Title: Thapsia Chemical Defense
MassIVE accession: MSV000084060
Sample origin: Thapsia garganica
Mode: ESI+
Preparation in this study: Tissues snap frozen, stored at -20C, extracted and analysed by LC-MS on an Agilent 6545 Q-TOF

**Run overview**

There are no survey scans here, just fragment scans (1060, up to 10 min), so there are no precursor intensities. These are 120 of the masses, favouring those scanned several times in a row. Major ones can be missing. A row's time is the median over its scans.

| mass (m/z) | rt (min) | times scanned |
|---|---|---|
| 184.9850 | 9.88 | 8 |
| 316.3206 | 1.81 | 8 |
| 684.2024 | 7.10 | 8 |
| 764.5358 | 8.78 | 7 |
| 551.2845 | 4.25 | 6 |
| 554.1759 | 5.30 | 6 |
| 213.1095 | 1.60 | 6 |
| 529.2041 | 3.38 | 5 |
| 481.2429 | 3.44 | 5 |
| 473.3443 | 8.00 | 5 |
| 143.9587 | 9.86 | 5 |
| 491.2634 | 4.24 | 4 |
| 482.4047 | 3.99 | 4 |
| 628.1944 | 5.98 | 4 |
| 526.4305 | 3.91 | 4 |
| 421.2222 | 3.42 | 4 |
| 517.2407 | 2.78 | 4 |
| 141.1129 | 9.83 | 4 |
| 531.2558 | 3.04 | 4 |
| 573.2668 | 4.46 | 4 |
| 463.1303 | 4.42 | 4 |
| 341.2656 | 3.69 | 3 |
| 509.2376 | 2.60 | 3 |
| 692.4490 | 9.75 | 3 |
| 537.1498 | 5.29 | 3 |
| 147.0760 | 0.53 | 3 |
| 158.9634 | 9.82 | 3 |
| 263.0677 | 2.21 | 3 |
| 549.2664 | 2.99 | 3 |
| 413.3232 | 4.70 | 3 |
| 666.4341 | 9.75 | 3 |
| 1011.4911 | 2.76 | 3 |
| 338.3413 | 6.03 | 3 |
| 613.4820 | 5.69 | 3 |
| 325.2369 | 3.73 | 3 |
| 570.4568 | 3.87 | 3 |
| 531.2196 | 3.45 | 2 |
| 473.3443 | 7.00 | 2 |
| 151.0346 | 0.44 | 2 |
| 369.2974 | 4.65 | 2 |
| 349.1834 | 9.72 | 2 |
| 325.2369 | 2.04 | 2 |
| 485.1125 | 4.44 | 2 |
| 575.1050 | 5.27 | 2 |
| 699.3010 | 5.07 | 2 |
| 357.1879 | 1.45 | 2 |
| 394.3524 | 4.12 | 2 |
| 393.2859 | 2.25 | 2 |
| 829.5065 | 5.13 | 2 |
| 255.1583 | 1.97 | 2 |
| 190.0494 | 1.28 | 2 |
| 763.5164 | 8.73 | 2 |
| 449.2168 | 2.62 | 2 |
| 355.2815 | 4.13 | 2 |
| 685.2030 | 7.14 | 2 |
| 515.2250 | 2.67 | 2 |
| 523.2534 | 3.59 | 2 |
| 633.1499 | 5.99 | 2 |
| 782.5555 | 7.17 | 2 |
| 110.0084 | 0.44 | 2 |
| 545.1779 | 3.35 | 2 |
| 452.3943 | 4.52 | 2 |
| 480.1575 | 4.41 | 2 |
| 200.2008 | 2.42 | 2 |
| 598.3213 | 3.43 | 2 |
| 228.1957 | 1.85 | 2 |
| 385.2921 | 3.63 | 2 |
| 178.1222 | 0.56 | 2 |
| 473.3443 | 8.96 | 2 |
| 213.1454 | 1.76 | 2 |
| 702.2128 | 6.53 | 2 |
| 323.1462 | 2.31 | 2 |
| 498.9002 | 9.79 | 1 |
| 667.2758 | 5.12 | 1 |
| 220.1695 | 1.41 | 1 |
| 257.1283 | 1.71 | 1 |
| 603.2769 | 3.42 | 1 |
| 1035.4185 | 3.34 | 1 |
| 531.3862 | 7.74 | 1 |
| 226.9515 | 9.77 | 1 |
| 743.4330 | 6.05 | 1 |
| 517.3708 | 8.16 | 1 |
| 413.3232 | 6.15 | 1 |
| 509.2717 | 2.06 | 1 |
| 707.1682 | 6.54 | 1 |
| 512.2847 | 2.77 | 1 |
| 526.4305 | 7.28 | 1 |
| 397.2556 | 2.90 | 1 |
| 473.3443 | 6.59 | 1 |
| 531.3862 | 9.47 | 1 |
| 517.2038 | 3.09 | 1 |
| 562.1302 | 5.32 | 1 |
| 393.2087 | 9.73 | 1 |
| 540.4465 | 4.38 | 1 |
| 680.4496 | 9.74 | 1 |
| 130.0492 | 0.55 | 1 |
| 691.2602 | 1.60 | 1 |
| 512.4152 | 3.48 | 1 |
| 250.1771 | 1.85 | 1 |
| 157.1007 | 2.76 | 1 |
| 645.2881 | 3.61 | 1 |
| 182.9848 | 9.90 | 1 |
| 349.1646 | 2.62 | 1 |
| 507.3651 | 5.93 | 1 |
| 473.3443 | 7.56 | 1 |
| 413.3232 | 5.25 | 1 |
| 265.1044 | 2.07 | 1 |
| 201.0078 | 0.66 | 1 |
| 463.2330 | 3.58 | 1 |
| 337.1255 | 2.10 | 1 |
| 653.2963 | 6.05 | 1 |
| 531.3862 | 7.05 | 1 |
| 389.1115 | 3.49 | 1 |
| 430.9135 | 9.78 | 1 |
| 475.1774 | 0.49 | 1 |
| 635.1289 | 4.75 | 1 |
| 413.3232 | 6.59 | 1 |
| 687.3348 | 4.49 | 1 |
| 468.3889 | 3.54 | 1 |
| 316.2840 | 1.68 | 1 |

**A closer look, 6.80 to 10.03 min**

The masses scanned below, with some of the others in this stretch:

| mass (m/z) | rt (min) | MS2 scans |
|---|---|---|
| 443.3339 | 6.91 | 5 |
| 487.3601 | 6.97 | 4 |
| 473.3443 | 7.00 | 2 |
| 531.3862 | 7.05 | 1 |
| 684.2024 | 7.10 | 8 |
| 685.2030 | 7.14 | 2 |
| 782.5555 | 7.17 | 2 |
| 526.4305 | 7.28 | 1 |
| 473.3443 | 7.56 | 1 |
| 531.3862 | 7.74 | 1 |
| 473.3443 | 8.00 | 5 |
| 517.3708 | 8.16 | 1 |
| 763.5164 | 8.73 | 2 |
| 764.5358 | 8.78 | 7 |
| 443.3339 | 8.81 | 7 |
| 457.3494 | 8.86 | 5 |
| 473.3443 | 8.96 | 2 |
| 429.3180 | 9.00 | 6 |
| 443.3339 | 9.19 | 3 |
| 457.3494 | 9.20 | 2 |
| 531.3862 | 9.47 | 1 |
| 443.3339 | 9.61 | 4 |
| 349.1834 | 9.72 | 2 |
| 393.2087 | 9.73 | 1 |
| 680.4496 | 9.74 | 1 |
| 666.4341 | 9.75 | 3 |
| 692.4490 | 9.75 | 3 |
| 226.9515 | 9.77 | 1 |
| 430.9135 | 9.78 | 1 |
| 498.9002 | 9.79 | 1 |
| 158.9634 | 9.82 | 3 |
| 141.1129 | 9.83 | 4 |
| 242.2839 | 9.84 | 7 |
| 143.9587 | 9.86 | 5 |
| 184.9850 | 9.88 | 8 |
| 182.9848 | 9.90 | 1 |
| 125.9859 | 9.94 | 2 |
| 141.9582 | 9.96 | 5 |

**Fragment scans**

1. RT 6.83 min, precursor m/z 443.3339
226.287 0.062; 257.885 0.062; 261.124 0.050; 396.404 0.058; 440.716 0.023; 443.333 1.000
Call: Composition C23H48NaO6+; not identified further. This scan alone may not settle the call.

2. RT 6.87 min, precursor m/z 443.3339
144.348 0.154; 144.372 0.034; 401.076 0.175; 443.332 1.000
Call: Best ion formula, uncertain: C23H48NaO6+. This scan alone may not settle the call.

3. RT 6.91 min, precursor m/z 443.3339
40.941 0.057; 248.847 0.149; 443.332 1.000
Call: Best ion formula, uncertain: C23H48NaO6+. This scan alone may not settle the call.

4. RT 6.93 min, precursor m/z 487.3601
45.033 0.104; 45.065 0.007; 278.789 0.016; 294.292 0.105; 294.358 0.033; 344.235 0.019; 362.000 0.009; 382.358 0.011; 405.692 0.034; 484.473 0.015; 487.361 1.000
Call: Best ion formula, uncertain: C25H52NaO7+. This scan alone may not settle the call.

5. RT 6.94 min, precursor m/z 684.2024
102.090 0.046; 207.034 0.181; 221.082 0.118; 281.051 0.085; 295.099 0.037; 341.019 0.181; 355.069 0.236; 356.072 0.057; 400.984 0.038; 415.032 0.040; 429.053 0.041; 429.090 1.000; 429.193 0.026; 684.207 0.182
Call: Reads as siloxane background ion.

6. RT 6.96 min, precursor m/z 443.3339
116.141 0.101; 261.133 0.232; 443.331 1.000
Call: Best ion formula, uncertain: C23H48NaO6+. This scan alone may not settle the call.

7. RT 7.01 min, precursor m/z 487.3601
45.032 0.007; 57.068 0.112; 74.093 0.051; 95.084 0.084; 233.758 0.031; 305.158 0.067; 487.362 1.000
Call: Best ion formula, uncertain: C25H52NaO7+. This scan alone may not settle the call.

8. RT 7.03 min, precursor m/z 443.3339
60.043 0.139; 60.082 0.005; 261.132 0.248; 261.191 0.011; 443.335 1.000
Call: Best ion formula, uncertain: C23H48NaO6+. This scan alone may not settle the call.

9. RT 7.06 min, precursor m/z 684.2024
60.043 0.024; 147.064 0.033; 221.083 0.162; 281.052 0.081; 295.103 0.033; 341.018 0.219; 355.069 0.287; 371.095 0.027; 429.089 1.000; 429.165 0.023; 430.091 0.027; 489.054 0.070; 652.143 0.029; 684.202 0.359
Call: Reads as siloxane background ion.

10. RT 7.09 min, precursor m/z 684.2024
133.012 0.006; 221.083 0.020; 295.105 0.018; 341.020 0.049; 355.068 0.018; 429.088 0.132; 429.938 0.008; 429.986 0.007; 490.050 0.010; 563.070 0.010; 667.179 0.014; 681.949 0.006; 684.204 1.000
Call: Reads as siloxane background ion.

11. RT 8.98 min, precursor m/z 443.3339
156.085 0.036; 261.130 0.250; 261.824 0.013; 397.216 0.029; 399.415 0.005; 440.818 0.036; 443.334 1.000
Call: Best ion formula, uncertain: C23H48NaO6+.
Possible structures for C23H48O6 [M+Na]+ (probability):
20% 2-[2-[2-[2-(2-tridecoxyethoxy)ethoxy]ethoxy]ethoxy]ethanol, CCCCCCCCCCCCCOCCOCCOCCOCCOCCO
80% none of these

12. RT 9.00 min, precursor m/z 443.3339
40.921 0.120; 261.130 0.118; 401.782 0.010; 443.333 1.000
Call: Best ion formula, uncertain: C23H48NaO6+.

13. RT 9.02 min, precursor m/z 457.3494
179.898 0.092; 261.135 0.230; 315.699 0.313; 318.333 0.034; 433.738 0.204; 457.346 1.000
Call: Best ion formula, uncertain: C24H50NaO6+. This scan alone may not settle the call.

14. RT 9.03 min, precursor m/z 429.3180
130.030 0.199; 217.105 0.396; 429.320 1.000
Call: Best ion formula, uncertain: C22H46NaO6+. This scan alone may not settle the call.

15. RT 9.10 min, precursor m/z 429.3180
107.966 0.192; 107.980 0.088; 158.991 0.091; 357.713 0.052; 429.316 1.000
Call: Best ion formula, uncertain: C22H46NaO6+. This scan alone may not settle the call.

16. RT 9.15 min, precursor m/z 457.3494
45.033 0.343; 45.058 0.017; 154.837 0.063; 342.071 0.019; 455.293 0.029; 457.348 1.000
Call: Best ion formula, uncertain: C24H50NaO6+. This scan alone may not settle the call.
Possible structures for C24H50O6 [M+Na]+ (probability):
24% CCCCCCCCCCCCCCOCCOCCOCCOCCOCCO
76% none of these

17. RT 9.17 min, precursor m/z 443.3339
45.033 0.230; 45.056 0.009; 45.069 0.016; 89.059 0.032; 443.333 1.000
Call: Best ion formula, uncertain: C23H48NaO6+. This scan alone may not settle the call.
Possible structures for C23H48O6 [M+Na]+ (probability):
13% 2-[2-[2-[2-(2-tridecoxyethoxy)ethoxy]ethoxy]ethoxy]ethanol, CCCCCCCCCCCCCOCCOCCOCCOCCOCCO
4% CC(C)CCCCCCCCCCOCCOCCOCCOCCOCCO
83% none of these

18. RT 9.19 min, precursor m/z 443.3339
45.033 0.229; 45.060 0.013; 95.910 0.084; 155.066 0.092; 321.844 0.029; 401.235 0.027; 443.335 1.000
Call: Best ion formula, uncertain: C23H48NaO6+. This scan alone may not settle the call.

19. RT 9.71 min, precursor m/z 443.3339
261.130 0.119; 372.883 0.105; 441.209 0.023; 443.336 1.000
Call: Best ion formula, uncertain: C23H48NaO6+.

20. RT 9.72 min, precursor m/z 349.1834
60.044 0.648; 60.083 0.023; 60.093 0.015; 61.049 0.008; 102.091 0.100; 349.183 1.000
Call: Small ions: 60.044 C2H6NO+. No formula scored well. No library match.

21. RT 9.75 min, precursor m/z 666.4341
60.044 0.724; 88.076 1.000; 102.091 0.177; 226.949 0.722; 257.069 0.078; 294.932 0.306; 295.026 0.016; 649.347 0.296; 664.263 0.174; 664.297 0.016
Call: Small ions: 88.076 C4H10NO+, 60.044 C2H6NO+. No formula scored well. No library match.

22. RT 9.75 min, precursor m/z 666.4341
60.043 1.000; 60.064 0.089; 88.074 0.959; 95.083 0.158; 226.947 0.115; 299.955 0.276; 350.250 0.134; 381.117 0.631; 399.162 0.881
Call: Best ion formula, uncertain: C33H65NO10P+.

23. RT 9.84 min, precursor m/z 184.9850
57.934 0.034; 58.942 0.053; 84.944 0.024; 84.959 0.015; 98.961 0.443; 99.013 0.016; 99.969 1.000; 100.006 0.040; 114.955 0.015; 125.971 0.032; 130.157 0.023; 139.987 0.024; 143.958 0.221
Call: Reads as inorganic or metal-containing ion.

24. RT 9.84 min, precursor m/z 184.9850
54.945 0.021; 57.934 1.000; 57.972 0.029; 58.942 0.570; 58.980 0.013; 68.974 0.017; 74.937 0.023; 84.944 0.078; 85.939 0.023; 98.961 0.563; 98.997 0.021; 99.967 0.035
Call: Reads as inorganic or metal-containing ion.

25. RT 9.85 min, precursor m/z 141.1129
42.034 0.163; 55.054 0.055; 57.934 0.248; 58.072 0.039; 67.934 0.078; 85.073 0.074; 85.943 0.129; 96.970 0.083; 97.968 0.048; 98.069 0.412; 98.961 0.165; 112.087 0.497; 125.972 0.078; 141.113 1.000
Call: Tentatively Methenamine, C1N2CN3CN1CN(C2)C3 or a related isomer (C6H12N4, [M+H]+).

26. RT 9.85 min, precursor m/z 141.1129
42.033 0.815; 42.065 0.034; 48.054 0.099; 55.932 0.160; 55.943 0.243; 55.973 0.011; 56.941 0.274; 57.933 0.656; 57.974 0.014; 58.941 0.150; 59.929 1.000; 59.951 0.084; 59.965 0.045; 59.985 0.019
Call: Composition C6H13N4+; not identified further. This scan alone may not settle the call. Some main peaks are unassigned, so the spectrum may be mixed.

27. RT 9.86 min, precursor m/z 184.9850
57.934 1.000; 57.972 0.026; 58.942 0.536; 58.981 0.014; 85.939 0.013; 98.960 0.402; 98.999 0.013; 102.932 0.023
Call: Reads as inorganic or metal-containing ion.

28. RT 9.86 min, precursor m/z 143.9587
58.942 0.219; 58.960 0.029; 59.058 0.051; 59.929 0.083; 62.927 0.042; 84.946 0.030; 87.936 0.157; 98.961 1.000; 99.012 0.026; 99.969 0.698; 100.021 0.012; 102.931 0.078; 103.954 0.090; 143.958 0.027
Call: Reads as inorganic or metal-containing ion.

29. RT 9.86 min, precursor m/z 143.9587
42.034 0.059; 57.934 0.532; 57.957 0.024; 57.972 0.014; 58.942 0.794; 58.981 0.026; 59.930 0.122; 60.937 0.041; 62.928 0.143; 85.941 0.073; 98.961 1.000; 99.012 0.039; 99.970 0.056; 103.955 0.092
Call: Reads as inorganic or metal-containing ion.

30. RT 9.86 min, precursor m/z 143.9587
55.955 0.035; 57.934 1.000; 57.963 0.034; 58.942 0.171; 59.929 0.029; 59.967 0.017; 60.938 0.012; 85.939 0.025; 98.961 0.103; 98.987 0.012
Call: Reads as inorganic or metal-containing ion.

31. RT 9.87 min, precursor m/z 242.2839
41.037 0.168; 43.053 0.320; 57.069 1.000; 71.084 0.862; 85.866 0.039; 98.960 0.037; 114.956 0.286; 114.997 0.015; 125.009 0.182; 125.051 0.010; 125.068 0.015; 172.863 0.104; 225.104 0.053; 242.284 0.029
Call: Composition C16H36N+; not identified further. Likely class: Organonitrogen compounds. This scan alone may not settle the call.

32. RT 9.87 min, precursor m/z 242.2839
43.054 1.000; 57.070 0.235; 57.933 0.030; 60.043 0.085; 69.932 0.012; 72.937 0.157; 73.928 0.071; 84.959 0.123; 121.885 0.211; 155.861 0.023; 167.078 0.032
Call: Composition C16H36N+; not identified further. Likely class: Organonitrogen compounds. This scan alone may not settle the call.

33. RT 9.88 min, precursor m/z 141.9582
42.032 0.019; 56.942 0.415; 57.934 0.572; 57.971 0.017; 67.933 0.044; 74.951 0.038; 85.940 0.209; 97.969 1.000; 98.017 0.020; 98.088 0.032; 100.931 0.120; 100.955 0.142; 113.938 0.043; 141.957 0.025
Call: Reads as inorganic or metal-containing ion.

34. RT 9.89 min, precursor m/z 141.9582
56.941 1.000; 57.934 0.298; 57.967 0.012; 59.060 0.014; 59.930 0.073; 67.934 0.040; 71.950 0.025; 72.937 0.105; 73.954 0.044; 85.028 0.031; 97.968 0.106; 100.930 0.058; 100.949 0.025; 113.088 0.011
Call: Reads as inorganic or metal-containing ion.

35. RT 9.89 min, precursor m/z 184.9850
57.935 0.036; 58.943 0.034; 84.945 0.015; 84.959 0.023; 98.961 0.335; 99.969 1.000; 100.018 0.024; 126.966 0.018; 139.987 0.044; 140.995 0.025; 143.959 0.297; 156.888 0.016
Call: Reads as inorganic or metal-containing ion.

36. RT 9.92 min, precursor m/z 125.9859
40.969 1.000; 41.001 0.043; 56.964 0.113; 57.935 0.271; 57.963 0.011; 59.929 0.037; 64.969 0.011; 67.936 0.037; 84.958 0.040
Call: Reads as inorganic or metal-containing ion.

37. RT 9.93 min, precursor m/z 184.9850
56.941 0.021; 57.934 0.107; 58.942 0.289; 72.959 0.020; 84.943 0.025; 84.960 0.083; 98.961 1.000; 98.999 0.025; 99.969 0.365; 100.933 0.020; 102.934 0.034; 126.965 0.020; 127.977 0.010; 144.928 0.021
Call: Reads as inorganic or metal-containing ion.

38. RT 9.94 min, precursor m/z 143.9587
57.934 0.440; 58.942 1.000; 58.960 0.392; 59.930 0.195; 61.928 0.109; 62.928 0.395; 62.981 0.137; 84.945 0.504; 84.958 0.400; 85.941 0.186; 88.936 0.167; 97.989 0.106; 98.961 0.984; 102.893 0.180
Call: Reads as inorganic or metal-containing ion.

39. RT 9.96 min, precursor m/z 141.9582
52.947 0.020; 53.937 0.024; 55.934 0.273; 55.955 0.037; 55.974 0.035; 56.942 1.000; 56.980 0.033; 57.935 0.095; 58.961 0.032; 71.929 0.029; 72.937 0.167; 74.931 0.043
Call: Reads as inorganic or metal-containing ion.

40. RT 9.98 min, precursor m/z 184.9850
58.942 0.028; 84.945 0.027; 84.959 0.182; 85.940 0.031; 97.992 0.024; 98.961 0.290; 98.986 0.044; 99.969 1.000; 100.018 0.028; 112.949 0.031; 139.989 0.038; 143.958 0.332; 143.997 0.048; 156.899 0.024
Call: Reads as inorganic or metal-containing ion.

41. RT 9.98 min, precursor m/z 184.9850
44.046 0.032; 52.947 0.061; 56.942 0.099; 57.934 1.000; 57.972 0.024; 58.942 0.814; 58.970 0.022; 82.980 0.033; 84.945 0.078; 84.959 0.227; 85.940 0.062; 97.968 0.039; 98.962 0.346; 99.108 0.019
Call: Reads as inorganic or metal-containing ion.

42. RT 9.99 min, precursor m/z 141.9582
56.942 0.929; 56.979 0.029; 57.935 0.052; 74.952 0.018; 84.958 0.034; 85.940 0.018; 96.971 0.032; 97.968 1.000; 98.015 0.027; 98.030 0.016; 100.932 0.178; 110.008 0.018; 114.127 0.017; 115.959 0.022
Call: Reads as inorganic or metal-containing ion.

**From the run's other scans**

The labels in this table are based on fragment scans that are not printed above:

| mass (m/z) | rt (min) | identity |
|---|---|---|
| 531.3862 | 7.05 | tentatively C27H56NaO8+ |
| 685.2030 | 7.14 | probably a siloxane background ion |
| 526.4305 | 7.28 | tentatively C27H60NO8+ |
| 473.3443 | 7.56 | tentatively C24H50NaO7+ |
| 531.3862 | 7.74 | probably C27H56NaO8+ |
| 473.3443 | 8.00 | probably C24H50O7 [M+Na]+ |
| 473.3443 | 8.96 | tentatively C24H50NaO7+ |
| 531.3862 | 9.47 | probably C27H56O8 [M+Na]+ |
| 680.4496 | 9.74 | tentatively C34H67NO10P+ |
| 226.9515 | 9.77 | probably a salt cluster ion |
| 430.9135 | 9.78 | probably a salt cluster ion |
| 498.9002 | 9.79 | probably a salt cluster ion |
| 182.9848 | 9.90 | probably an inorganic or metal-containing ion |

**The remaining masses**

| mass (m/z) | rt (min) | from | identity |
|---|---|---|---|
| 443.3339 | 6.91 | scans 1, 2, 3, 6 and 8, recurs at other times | probably C23H48NaO6+ (perhaps background, or a peak's tail) |
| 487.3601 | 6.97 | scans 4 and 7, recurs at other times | tentatively C25H52NaO7+ (perhaps background, or a peak's tail) |
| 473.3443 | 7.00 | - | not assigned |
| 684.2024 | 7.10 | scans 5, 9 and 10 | probably a siloxane background ion |
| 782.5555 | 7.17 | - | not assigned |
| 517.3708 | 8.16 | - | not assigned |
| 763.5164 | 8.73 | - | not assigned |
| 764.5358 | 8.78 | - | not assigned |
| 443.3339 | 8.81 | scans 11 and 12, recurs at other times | tentatively C23H48NaO6+ (perhaps background, or a peak's tail) |
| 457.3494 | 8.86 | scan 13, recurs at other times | tentatively C24H50NaO6+ (perhaps background, or a peak's tail) |
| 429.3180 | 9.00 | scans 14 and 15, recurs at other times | tentatively C22H46NaO6+ (perhaps background, or a peak's tail) |
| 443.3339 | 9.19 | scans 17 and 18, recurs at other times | tentatively C23H48NaO6+ (perhaps background, or a peak's tail) |
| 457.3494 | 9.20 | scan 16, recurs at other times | tentatively C24H50NaO6+ (perhaps background, or a peak's tail) |
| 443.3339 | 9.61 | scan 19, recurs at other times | tentatively C23H48NaO6+ (perhaps background, or a peak's tail) |
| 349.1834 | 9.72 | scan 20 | not assigned |
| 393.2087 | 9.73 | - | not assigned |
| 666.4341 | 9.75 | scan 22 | tentatively C33H65NO10P+ |
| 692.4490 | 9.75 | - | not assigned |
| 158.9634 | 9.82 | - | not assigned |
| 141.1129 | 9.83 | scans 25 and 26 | tentatively Methenamine or an isomer, C6H12N4 [M+H]+, usually a lab contaminant |
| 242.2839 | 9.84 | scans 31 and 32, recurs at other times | probably C16H36N+ (perhaps background, or a peak's tail) |
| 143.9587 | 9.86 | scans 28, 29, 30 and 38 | probably an inorganic or metal-containing ion |
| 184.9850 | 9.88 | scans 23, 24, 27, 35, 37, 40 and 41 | probably an inorganic or metal-containing ion |
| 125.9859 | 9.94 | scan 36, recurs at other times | probably an inorganic or metal-containing ion (perhaps background, or a peak's tail) |
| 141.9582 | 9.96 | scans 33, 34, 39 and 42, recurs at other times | probably an inorganic or metal-containing ion (perhaps background, or a peak's tail) |